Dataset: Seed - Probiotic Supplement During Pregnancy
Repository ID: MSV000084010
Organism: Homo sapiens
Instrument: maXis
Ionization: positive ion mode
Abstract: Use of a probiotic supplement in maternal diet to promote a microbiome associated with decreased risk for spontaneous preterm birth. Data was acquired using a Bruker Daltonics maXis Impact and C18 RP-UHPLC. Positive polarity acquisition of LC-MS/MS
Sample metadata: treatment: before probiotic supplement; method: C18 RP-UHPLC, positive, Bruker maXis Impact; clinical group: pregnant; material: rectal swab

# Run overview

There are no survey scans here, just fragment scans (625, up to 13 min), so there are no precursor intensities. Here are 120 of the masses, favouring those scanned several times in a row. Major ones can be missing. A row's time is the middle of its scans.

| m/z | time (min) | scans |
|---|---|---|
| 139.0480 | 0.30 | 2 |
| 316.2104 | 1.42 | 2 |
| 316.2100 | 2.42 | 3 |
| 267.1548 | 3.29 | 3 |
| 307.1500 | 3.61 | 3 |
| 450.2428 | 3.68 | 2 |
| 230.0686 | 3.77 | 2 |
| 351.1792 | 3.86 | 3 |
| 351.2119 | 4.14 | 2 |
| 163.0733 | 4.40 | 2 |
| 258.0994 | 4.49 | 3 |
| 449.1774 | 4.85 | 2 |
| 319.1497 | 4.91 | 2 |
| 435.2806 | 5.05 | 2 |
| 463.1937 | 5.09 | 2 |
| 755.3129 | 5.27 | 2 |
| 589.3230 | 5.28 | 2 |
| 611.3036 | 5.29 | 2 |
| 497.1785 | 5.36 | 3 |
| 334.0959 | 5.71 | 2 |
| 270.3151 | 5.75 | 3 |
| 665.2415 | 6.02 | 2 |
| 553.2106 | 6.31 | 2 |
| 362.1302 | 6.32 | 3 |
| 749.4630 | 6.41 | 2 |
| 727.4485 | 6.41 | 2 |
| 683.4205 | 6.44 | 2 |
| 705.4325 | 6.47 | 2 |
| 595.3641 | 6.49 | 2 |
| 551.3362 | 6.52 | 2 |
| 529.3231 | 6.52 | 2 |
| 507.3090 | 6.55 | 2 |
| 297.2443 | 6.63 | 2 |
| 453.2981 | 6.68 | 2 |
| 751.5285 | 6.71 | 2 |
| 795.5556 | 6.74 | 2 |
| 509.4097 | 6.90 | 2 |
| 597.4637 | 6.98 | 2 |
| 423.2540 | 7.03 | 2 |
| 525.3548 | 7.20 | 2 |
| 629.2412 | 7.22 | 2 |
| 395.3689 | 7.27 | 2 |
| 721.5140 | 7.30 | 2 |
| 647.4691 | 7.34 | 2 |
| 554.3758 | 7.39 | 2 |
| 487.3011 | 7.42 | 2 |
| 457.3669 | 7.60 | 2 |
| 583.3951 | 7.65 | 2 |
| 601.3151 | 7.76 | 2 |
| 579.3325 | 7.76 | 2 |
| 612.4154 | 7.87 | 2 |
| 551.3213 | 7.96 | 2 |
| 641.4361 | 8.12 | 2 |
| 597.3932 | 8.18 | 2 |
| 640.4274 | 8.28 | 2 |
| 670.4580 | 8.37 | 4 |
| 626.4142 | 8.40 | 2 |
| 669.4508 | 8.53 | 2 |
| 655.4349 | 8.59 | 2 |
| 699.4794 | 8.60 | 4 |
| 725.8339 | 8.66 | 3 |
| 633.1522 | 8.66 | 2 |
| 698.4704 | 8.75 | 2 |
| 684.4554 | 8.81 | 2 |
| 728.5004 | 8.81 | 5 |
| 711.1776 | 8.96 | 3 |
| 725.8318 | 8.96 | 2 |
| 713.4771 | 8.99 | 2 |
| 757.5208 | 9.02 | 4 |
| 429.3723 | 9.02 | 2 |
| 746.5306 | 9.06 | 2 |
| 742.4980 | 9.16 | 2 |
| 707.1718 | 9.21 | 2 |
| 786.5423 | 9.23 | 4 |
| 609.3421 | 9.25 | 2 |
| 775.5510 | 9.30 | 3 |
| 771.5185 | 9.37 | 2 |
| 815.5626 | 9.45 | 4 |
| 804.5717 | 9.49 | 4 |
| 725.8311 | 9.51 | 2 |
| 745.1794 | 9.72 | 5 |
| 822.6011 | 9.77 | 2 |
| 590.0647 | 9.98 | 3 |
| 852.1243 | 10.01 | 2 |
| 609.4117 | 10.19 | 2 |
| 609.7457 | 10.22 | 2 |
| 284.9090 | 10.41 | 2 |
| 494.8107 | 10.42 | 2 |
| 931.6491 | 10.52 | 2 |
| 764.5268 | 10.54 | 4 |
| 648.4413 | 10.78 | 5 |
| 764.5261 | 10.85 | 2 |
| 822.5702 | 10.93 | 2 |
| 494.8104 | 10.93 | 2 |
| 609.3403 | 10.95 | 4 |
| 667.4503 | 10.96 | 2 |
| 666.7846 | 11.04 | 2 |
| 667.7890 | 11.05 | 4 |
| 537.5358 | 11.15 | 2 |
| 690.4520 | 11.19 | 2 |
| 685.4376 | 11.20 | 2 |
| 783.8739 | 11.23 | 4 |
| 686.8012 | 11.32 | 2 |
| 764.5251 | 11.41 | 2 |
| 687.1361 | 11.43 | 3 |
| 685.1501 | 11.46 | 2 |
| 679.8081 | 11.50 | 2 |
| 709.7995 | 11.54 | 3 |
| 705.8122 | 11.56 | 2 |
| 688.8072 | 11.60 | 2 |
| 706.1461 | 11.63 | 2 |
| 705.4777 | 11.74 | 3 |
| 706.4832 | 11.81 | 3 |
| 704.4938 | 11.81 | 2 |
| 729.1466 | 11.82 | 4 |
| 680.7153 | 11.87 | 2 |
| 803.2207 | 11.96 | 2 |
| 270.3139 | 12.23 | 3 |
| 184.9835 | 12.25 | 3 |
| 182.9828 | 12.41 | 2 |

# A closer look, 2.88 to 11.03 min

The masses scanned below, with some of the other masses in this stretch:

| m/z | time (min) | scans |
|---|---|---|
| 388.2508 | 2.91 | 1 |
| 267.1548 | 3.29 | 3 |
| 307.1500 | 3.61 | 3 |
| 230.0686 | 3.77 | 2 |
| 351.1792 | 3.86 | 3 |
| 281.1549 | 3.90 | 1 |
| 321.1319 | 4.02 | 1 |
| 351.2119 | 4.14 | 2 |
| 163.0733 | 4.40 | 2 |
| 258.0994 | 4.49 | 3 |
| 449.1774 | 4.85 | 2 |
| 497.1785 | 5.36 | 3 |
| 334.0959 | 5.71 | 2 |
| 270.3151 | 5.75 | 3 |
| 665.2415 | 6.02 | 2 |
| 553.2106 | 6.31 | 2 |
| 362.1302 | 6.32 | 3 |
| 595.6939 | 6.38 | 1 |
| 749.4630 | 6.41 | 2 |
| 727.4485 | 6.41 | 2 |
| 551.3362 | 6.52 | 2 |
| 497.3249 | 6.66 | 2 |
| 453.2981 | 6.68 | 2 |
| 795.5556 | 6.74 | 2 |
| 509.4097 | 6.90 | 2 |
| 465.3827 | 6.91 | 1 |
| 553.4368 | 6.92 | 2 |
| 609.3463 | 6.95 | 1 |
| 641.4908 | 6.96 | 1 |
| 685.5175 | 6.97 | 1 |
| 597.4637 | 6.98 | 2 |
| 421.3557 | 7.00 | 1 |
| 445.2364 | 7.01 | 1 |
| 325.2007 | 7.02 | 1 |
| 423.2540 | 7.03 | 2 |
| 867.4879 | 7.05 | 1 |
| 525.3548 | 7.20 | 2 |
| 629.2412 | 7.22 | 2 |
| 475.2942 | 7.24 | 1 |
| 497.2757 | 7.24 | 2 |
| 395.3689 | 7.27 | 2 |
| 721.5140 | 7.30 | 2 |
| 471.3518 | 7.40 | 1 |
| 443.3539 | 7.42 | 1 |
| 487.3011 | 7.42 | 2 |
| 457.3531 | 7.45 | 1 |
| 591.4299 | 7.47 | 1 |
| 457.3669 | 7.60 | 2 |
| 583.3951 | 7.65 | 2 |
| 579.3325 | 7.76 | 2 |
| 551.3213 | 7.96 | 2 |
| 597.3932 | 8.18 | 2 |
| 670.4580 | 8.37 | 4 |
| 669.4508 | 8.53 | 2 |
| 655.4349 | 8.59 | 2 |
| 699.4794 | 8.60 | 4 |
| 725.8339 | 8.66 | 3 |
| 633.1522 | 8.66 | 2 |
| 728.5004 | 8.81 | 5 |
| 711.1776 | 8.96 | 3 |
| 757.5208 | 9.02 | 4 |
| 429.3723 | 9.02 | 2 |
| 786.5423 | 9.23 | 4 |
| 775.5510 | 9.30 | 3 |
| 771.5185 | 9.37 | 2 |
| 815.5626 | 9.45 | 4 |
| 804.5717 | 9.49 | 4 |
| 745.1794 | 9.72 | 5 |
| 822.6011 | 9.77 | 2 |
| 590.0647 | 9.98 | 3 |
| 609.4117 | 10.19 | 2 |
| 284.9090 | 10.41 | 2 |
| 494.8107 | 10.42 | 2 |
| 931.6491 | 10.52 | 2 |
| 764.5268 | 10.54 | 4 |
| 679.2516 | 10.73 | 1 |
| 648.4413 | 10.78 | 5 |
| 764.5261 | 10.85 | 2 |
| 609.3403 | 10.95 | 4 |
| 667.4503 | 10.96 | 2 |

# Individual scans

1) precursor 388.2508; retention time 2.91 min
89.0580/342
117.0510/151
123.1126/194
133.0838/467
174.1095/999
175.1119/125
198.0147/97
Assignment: The ion is C16H38NO9+. This scan alone may not settle the call. Much of the strong signal is not assigned to this ion.

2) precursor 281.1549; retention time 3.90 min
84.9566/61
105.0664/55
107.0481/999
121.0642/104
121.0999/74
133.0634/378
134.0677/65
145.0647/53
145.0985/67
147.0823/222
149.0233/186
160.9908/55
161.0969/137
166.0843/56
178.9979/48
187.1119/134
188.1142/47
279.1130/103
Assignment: Tentative composition C19H21O2+. Estimated probability 0.70.
Peak formulas, by exact mass:
187.1119 = C13H15O+
161.0969 = C11H13O+
147.0823 = C10H11O+
145.0647 = C10H9O+
133.0634 = C9H9O+
121.0999 = C9H13+
121.0642 = C8H9O+
107.0481 = C7H7O+

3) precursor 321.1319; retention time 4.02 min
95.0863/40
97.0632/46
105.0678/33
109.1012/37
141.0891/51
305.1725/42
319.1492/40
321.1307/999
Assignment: Tentative composition C15H22NaO6+. Estimated probability 0.68.
Candidates for C15H22O6 [M+Na]+, with the chance of each:
Rhytismatone B, CCCCCCCC(O)=C1C(=O)CC(C(=O)OC)OC1=O 14%
C=CCC(CC(=C)C(=O)OC)(C(=O)OCC)C(=O)OCC 5%
not listed 81%
Peak formulas, by exact mass:
321.1307 = precursor
141.0891 = C6H14NaO2+
109.1012 = C8H13+
95.0863 = C7H11+

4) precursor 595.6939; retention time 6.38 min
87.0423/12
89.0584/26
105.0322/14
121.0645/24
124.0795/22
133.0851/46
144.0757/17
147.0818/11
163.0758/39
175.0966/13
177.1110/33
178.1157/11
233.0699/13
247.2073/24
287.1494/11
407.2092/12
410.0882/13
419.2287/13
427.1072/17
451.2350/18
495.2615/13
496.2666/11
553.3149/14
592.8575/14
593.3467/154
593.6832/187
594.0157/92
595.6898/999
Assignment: Fragments with one fitting formula: 89.0584 C4H9O2+, 87.0423 C4H7O2+.

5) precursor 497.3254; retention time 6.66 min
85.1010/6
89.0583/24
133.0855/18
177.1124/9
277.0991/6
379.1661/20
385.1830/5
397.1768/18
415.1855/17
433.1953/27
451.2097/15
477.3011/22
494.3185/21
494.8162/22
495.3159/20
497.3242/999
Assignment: Fragments with one fitting formula: 89.0583 C4H9O2+, 85.1010 C6H13+.

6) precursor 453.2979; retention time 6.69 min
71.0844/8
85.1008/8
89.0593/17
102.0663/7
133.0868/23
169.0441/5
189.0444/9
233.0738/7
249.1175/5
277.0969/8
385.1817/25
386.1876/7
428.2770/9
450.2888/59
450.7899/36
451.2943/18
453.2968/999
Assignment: Fragments with one fitting formula: 89.0593 C4H9O2+, 85.1008 C6H13+, 71.0844 C5H11+.

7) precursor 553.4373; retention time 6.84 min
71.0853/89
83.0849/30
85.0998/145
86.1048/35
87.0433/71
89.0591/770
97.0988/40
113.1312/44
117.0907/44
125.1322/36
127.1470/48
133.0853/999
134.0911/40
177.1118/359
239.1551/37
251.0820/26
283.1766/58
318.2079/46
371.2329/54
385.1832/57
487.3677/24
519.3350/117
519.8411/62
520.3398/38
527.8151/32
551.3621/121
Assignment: Tentative composition C29H61O9+. This scan alone may not settle the call. Estimated probability 0.58.
Candidates for C29H60O9 [M+H]+, with the chance of each:
CCCCCCCCCCCCCOCCOCCOCCOCCOCCOCCOCCOCCO 19%
CC(C)CCCCCCCCCCOCCOCCOCCOCCOCCOCCOCCOCCO 3%
not listed 78%
Peak formulas, by exact mass:
283.1766 = C12H27O7+
177.1118 = C8H17O4+
133.0853 = C6H13O3+
127.1470 = C9H19+
117.0907 = C6H13O2+
113.1312 = C8H17+
89.0591 = C4H9O2+
87.0433 = C4H7O2+
85.0998 = C6H13+
71.0853 = C5H11+

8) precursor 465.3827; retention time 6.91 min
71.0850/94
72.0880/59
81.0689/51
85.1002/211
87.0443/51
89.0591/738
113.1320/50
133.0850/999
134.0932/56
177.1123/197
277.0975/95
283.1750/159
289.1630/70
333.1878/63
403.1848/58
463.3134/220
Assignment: C25H53O7+; most likely C25H52O7 as [M+H]+. No structure assigned. Estimated probability 0.90. Likely class: Organooxygen compounds. This scan alone may not settle the call.
Candidates for C25H52O7 [M+H]+, with the chance of each:
CCCCCCCCCCCCCOCCOCCOCCOCCOCCOCCO 27%
CC(C)CCCCCCCCCCOCCOCCOCCOCCOCCOCCO 4%
not listed 69%
Peak formulas, by exact mass:
283.1750 = C12H27O7+
113.1320 = C8H17+
87.0443 = C4H7O2+
85.1002 = C6H13+
81.0689 = C6H9+
71.0850 = C5H11+

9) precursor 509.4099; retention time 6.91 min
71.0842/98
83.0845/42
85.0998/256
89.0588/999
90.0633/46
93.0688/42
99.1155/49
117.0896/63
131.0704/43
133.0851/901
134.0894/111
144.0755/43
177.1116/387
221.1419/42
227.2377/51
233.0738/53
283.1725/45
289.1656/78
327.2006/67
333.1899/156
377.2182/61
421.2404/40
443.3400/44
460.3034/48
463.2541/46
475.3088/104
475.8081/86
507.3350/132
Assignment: C27H57O8+; most likely C27H56O8 as [M+H]+. No structure assigned. Estimated probability 0.81. Likely class: Organooxygen compounds. This scan alone may not settle the call.
Candidates for C27H56O8 [M+H]+, with the chance of each:
CCCCCCCCCCCCCOCCOCCOCCOCCOCCOCCOCCO 10%
CC(C)CCCCCCCCCCOCCOCCOCCOCCOCCOCCOCCO 8%
not listed 82%
Peak formulas, by exact mass:
443.3400 = C25H47O6+
327.2006 = C14H31O8+
283.1725 = C12H27O7+
227.2377 = C15H31O+
131.0704 = C6H11O3+
117.0896 = C6H13O2+
99.1155 = C7H15+
93.0688 = C7H9+
85.0998 = C6H13+
83.0845 = C6H11+
71.0842 = C5H11+

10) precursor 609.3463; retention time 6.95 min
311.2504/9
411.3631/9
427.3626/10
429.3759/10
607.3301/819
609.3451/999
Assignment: Tentative composition C34H50NaO8+.

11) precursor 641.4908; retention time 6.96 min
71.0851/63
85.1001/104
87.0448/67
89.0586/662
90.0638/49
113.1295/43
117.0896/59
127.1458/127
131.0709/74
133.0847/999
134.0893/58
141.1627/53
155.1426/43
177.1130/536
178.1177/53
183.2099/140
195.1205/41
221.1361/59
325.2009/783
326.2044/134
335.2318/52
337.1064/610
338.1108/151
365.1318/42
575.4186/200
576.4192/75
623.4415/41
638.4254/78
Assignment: C33H69O11+; most likely C33H68O11 as [M+H]+. No structure assigned. Estimated probability 0.80. Likely class: Organooxygen compounds. This scan alone may not settle the call.
Candidates for C33H68O11 [M+H]+, with the chance of each:
C13-Alcohol-10-ethoxylate, CCCCCCCCCCCCCOCCOCCOCCOCCOCCOCCOCCOCCOCCOCCO 24%
not listed 76%
Peak formulas, by exact mass:
575.4186 = C31H59O9+
325.2009 = C18H29O5+
221.1361 = C10H21O5+
183.2099 = C13H27+
177.1130 = C8H17O4+
155.1426 = C10H19O+
141.1627 = C10H21+
133.0847 = C6H13O3+
131.0709 = C6H11O3+
117.0896 = C6H13O2+
89.0586 = C4H9O2+
87.0448 = C4H7O2+
85.1001 = C6H13+
71.0851 = C5H11+

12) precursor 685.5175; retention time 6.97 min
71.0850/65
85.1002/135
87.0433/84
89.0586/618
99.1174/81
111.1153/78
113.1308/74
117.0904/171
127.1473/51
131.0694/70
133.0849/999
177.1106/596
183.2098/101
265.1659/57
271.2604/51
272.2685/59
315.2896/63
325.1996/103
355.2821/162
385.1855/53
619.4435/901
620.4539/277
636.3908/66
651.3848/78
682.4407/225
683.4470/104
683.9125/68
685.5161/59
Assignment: Fragments with one fitting formula: 127.1473 C9H19+, 113.1308 C8H17+, 111.1153 C8H15+, 99.1174 C7H15+, 89.0586 C4H9O2+, 87.0433 C4H7O2+, 85.1002 C6H13+, 71.0850 C5H11+.

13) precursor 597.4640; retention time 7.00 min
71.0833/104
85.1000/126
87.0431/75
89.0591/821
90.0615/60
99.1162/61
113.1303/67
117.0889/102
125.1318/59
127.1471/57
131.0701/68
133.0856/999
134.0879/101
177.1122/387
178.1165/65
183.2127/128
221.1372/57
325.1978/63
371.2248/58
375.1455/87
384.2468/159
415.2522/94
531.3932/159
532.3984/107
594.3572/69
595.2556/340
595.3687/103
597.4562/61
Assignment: C31H65O10+; most likely C31H64O10 as [M+H]+. No structure assigned. Estimated probability 0.87. Likely class: Organooxygen compounds. This scan alone may not settle the call.
Candidates for C31H64O10 [M+H]+, with the chance of each:
CCCCCCCCCCCCCOCCOCCOCCOCCOCCOCCOCCOCCOCCO 23%
CC(C)CCCCCCCCCCOCCOCCOCCOCCOCCOCCOCCOCCOCCO 3%
not listed 74%
Peak formulas, by exact mass:
597.4562 = precursor
531.3932 = C29H55O8+
415.2522 = C18H39O10+
371.2248 = C16H35O9+
221.1372 = C10H21O5+
183.2127 = C13H27+
177.1122 = C8H17O4+
133.0856 = C6H13O3+
131.0701 = C6H11O3+
127.1471 = C9H19+
125.1318 = C9H17+
99.1162 = C7H15+
89.0591 = C4H9O2+
87.0431 = C4H7O2+
85.1000 = C6H13+

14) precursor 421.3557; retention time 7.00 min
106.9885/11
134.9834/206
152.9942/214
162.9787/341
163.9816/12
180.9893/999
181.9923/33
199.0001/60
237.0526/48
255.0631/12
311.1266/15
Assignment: Tentative composition C23H49O6+. This scan alone may not settle the call. Much of the strong signal is not assigned to this ion.

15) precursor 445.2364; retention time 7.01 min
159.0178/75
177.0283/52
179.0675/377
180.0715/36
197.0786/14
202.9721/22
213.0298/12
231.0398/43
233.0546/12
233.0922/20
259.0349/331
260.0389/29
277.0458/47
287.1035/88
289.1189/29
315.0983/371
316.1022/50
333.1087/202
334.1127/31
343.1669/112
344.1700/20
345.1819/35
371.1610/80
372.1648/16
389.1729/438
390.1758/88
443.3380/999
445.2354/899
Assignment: Tentative composition C20H39NaO7P+. This scan alone may not settle the call. Estimated probability 0.84.
Peak formulas, by exact mass:
445.2354 = precursor
389.1729 = C16H31NaO7P+
371.1610 = C16H29NaO6P+
333.1087 = C12H23NaO7P+
315.0983 = C12H21NaO6P+
287.1035 = C11H21NaO5P+
277.0458 = C8H15NaO7P+
259.0349 = C8H13NaO6P+
179.0675 = C8H12NaO3+
177.0283 = C4H11NaO4P+
159.0178 = C4H9NaO3P+

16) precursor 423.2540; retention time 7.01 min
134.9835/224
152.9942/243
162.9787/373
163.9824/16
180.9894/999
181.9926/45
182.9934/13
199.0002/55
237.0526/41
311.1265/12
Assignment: [M+H]+ of C20H39O7P; best candidate, uncertain: dibutyl 2-dibutoxyphosphorylbutanedioate, CCCCOC(=O)CC(C(=O)OCCCC)P(=O)(OCCCC)OCCCC. Estimated probability 0.64. Likely class: Organic phosphonic acids and derivatives.
Candidates for C20H39O7P [M+H]+, with the chance of each:
dibutyl 2-dibutoxyphosphorylbutanedioate, CCCCOC(=O)CC(C(=O)OCCCC)P(=O)(OCCCC)OCCCC 64%
not listed 36%
Peak formulas, by exact mass:
237.0526 = C8H14O6P+
199.0002 = C4H8O7P+
180.9894 = C4H6O6P+
162.9787 = C4H4O5P+
152.9942 = C3H6O5P+
134.9835 = C3H4O4P+

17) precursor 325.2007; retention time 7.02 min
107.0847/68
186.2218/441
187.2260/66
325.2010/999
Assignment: The ion is C16H30NaO5+. Another ion of the same compound would help confirm this.

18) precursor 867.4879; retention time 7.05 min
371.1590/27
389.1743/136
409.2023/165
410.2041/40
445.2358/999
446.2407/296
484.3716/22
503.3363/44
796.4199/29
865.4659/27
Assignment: Comes out with scan 16, and the two masses fit one molecule, C20H39O7P, as [M+H]+ there and [2M+Na]+ here. That would make the ion C40H78NaO14P2+.

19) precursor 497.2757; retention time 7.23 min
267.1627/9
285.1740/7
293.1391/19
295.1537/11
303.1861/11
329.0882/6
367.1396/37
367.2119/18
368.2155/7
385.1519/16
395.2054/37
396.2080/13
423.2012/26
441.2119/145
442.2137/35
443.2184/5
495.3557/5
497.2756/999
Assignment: C24H42NaO9+; most likely C24H42O9 as [M+Na]+. No structure assigned. Another ion of the same compound would help confirm this. Estimated probability 0.72.
Peak formulas, by exact mass:
497.2756 = precursor
441.2119 = C20H34NaO9+
423.2012 = C20H32NaO8+
385.1519 = C16H26NaO9+
367.1396 = C16H24NaO8+
293.1391 = C14H22NaO5+
267.1627 = C15H23O4+

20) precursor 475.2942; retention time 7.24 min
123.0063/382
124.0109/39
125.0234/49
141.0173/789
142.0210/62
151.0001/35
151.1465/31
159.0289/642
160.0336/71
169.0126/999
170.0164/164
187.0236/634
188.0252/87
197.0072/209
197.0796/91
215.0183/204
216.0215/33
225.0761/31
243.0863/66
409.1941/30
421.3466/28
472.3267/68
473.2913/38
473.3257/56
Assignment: Elutes with scan 19, and the two masses fit one molecule, C24H42O9, as [M+Na]+ there and [M+H]+ here. So this ion is probably C24H43O9+.
Candidates for C24H42O9 [M+H]+, with the chance of each:
CCCCOC(=O)CC(C(=O)OCCCC)C(C(=O)OCCCC)C(O)C(=O)OCCCC (in silico) 10%
not listed 90%
Peak formulas, by exact mass:
243.0863 = C11H15O6+
215.0183 = C8H7O7+
197.0796 = C10H13O4+
197.0072 = C8H5O6+
187.0236 = C7H7O6+
169.0126 = C7H5O5+
159.0289 = C6H7O5+
141.0173 = C6H5O4+
125.0234 = C6H5O3+

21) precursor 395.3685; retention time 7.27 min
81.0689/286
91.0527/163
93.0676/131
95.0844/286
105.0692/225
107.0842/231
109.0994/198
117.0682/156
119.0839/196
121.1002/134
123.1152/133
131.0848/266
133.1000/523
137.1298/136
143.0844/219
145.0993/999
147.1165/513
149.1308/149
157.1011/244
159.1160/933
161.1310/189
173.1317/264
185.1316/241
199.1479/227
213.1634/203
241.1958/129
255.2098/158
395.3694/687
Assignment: Tentative composition C29H47+. Estimated probability 0.88. Likely class: Steroids and steroid derivatives.
Candidates, with the chance of each:
Ikshusterol, CCC(CCC(C)C1CCC2C3C(O)C=C4CC(O)CCC4(C)C3CCC12C)C(C)C as [M+H-2H2O]+ 19%
Stigmast-4-ene-3,6-diol, CCC(CCC(C)C1CCC2C3CC(O)C4=CC(O)CCC4(C)C3CCC12C)C(C)C as [M+H-2H2O]+ 4%
CCC(CCC(C)C1CCC2C3C=CC4=CC=CCC4(C)C3CCC12C)C(C)C as [M+H]+ 4%
not listed 73%
Peak formulas, by exact mass:
395.3694 = precursor
255.2098 = C19H27+
241.1958 = C18H25+
213.1634 = C16H21+
199.1479 = C15H19+
185.1316 = C14H17+
173.1317 = C13H17+
161.1310 = C12H17+
159.1160 = C12H15+
157.1011 = C12H13+
149.1308 = C11H17+
147.1165 = C11H15+
143.0844 = C11H11+
133.1000 = C10H13+
131.0848 = C10H11+
123.1152 = C9H15+
121.1002 = C9H13+
119.0839 = C9H11+
117.0682 = C9H9+
107.0842 = C8H11+
105.0692 = C8H9+
95.0844 = C7H11+
91.0527 = C7H7+
81.0689 = C6H9+

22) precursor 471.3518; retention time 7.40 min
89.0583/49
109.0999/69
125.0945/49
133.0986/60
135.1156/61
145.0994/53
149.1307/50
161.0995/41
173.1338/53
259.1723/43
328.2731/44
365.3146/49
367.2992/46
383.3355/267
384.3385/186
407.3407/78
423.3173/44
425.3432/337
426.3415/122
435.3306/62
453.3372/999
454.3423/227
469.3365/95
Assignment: C30H47O4+; most likely C30H46O4 as [M+H]+. No structure assigned. Estimated probability 0.81.
Candidates for C30H46O4 [M+H]+, with the chance of each:
CC1(C)CCC2(C)CCC3(C)C(=CC4OC(=O)CC5(C)C(C(C)(C)C(=O)O)CCC3(C)C45)C2C1 10%
enoxolone, CC1(C(=O)O)CCC2(C)CCC3(C)C(=CC(=O)C4C5(C)CCC(O)C(C)(C)C5CCC43C)C2C1 4%
not listed 86%
Peak formulas, by exact mass:
453.3372 = C30H45O3+
435.3306 = C30H43O2+
425.3432 = C29H45O2+
383.3355 = C27H43O+
367.2992 = C26H39O+
259.1723 = C17H23O2+
173.1338 = C13H17+
135.1156 = C10H15+
125.0945 = C8H13O+
109.0999 = C8H13+

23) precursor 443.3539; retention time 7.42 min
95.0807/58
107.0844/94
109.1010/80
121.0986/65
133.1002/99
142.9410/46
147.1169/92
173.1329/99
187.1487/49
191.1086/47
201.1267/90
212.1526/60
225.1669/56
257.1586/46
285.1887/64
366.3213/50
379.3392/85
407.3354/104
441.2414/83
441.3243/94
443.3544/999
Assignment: Tentative composition C29H47O3+. Estimated probability 0.74.
Candidates for C29H46O3 [M+H]+, with the chance of each:
CC(=O)C1CCC2(C)CCC3(C)C(CCC4C5(C)CC(O)C(=O)C(C)(C)C5CCC43C)C12 9%
CC1(O)COC23CCC1C2C1CCC2C4(C)CCC(=O)C(C)(C)C4CCC2(C)C1(C)CC3 7%
CC1(C)CCC2(O)CCC3(C)C(=CC(O)C4C5(C)C(O)C=CC(C)(C)C5CCC43C)C2C1 5%
not listed 79%
Peak formulas, by exact mass:
443.3544 = precursor
407.3354 = C29H43O+
379.3392 = C28H43+
285.1887 = C19H25O2+
201.1267 = C14H17O+
191.1086 = C12H15O2+
187.1487 = C14H19+
173.1329 = C13H17+
147.1169 = C11H15+
133.1002 = C10H13+
109.1010 = C8H13+
107.0844 = C8H11+

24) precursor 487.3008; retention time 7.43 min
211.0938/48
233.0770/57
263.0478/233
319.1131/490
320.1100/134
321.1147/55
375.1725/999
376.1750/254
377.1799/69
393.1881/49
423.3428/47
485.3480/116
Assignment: [M+H]+ of C29H43O4P; best candidate, uncertain: CC(C)(C)c1cc2c(c(C(C)(C)C)c1)OP(=O)(O)Oc1c(cc(C(C)(C)C)cc1C(C)(C)C)C2. Estimated probability 0.56.
Candidates for C29H43O4P [M+H]+, with the chance of each:
CC(C)(C)c1cc2c(c(C(C)(C)C)c1)OP(=O)(O)Oc1c(cc(C(C)(C)C)cc1C(C)(C)C)C2 56%
not listed 44%
Peak formulas, by exact mass:
375.1725 = C21H28O4P+
319.1131 = C17H20O4P+

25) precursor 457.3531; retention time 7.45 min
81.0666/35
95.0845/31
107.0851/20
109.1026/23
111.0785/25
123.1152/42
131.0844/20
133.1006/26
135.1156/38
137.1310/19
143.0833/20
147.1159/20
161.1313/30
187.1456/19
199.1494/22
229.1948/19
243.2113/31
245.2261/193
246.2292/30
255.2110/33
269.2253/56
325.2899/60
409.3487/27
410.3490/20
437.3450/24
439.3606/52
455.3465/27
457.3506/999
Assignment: Neutral losses: HF to 437.3450, CH4S to 409.3487. Fragments with one fitting formula: 109.1026 C8H13+.

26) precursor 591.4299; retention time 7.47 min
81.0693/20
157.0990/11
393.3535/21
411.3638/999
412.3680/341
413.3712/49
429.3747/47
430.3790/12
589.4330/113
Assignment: C35H59O7+; most likely C35H58O7 as [M+H]+. No structure assigned. This scan alone may not settle the call. Estimated probability 0.80.
Candidates for C35H58O7 [M+H]+, with the chance of each:
CCC(CCC(C)C1CCC2C3C(=O)C=C4CC(OC5OC(CO)C(O)C(O)C5O)CCC4(C)C3CCC12C)C(C)C 38%
not listed 62%
Peak formulas, by exact mass:
429.3747 = C29H49O2+
411.3638 = C29H47O+

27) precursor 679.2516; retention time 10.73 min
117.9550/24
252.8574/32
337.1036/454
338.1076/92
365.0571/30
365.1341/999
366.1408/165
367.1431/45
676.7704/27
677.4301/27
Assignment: Tentative formulas, best first: C40H39O10+, score 0.18.

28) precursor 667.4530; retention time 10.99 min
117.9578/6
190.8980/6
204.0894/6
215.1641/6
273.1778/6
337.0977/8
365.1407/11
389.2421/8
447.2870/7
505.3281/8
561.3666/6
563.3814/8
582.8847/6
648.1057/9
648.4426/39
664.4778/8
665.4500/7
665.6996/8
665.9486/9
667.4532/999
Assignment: Tentative formulas, best first: C34H68O10P+, score 0.11.

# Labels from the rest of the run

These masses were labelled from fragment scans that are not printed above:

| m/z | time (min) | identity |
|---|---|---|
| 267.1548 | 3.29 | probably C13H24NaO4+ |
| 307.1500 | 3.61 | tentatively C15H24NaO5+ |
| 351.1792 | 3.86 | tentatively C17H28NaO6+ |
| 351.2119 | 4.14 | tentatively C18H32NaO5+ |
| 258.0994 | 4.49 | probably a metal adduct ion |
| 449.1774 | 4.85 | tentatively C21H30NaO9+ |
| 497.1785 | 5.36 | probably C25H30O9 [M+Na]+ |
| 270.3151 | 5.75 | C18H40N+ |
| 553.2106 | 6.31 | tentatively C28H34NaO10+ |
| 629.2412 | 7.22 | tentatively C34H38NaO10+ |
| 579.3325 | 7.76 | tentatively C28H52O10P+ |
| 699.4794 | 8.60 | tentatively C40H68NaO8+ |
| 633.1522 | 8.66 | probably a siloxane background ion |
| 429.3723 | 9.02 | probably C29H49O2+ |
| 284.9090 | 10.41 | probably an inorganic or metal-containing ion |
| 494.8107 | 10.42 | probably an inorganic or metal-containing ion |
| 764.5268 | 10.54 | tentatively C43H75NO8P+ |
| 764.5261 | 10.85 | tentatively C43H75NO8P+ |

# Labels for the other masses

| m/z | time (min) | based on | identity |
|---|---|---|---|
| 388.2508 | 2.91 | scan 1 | probably C16H38NO9+ (the spectrum may be mixed) |
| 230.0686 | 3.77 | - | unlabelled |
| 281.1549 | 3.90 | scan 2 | tentatively C19H21O2+ |
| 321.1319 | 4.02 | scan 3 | tentatively C15H22NaO6+ |
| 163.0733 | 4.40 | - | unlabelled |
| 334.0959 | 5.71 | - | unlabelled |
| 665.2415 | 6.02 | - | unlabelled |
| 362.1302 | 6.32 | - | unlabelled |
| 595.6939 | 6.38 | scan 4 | unlabelled |
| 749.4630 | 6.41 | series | likely a PEG-type polymer or detergent, one of a series with steps of C2H4O |
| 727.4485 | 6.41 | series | likely a PEG-type polymer or detergent, one of a series with steps of C2H4O |
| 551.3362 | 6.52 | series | likely a PEG-type polymer or detergent, one of a series with steps of C2H4O |
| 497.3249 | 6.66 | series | likely a PEG-type polymer or detergent, one of a series with steps of C2H4O |
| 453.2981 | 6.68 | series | likely a PEG-type polymer or detergent, one of a series with steps of C2H4O |
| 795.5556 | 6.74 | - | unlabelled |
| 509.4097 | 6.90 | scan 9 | probably C27H56O8 [M+H]+, in a PEG-type series, so probably a contaminant |
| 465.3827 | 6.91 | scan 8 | probably C25H52O7 [M+H]+, in a PEG-type series, so probably a contaminant |
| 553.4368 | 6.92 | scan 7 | tentatively C29H61O9+, in a PEG-type series, so probably a contaminant |
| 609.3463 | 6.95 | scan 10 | tentatively C34H50NaO8+ |
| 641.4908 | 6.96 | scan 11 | probably C33H68O11 [M+H]+, in a PEG-type series, so probably a contaminant |
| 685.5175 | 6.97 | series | likely a PEG-type polymer or detergent, one of a series with steps of C2H4O |
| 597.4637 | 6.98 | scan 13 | probably C31H64O10 [M+H]+, in a PEG-type series, so probably a contaminant |
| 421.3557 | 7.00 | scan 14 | tentatively C23H49O6+ (the spectrum may be mixed), in a PEG-type series, so probably a contaminant |
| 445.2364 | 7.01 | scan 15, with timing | probably [M+Na]+ of the molecule that gives 423.2540 (tentatively dibutyl 2-dibutoxyphosphorylbutanedioate), usually a lab contaminant |
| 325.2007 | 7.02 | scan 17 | probably C16H30NaO5+ |
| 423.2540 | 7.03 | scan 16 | tentatively dibutyl 2-dibutoxyphosphorylbutanedioate, C20H39O7P [M+H]+, usually a lab contaminant |
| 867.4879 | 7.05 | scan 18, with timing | probably [2M+Na]+ of the molecule that gives 423.2540 (tentatively dibutyl 2-dibutoxyphosphorylbutanedioate), usually a lab contaminant |
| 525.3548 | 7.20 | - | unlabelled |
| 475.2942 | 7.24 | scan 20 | probably C24H42O9 [M+H]+ |
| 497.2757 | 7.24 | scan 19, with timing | probably [M+Na]+ of the molecule that gives 475.2942 (C24H42O9) |
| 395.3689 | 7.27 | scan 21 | tentatively C29H47+ |
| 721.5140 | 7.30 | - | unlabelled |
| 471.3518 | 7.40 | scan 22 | probably C30H46O4 [M+H]+ |
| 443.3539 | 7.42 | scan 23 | tentatively C29H47O3+ |
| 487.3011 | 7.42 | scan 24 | tentatively CC(C)(C)c1cc2c(c(C(C)(C)C)c1)OP(=O)(O)Oc1c(cc(C(C)(C)C)cc1C(C)(C)C)C2, C29H43O4P [M+H]+, usually a lab contaminant |
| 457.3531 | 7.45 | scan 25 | unlabelled |
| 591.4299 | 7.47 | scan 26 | probably C35H58O7 [M+H]+ |
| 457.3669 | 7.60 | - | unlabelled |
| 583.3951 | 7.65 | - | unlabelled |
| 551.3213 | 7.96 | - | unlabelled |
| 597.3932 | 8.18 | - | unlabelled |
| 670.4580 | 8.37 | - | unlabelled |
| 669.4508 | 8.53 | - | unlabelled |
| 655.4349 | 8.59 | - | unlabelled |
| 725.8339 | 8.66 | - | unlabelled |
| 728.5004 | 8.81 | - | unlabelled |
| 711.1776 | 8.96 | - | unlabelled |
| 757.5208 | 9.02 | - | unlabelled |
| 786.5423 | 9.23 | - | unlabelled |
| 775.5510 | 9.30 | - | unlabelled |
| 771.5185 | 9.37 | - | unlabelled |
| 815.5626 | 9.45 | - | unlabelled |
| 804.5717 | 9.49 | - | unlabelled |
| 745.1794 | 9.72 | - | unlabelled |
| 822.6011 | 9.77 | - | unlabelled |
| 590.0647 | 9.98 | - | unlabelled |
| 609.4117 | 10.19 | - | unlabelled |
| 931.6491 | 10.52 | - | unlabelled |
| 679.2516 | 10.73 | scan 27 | unlabelled |
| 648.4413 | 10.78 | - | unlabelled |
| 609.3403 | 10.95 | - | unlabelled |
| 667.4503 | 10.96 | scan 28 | unlabelled |

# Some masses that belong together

- At 7.03 min, 3 masses probably come from one molecule, tentatively dibutyl 2-dibutoxyphosphorylbutanedioate (C20H39O7P), usually a lab contaminant: 423.2540 [M+H]+, 445.2364 [M+Na]+ and 867.4879 [2M+Na]+.
- At 7.24 min, 2 masses probably come from one molecule, C24H42O9: 475.2942 [M+H]+ and 497.2757 [M+Na]+.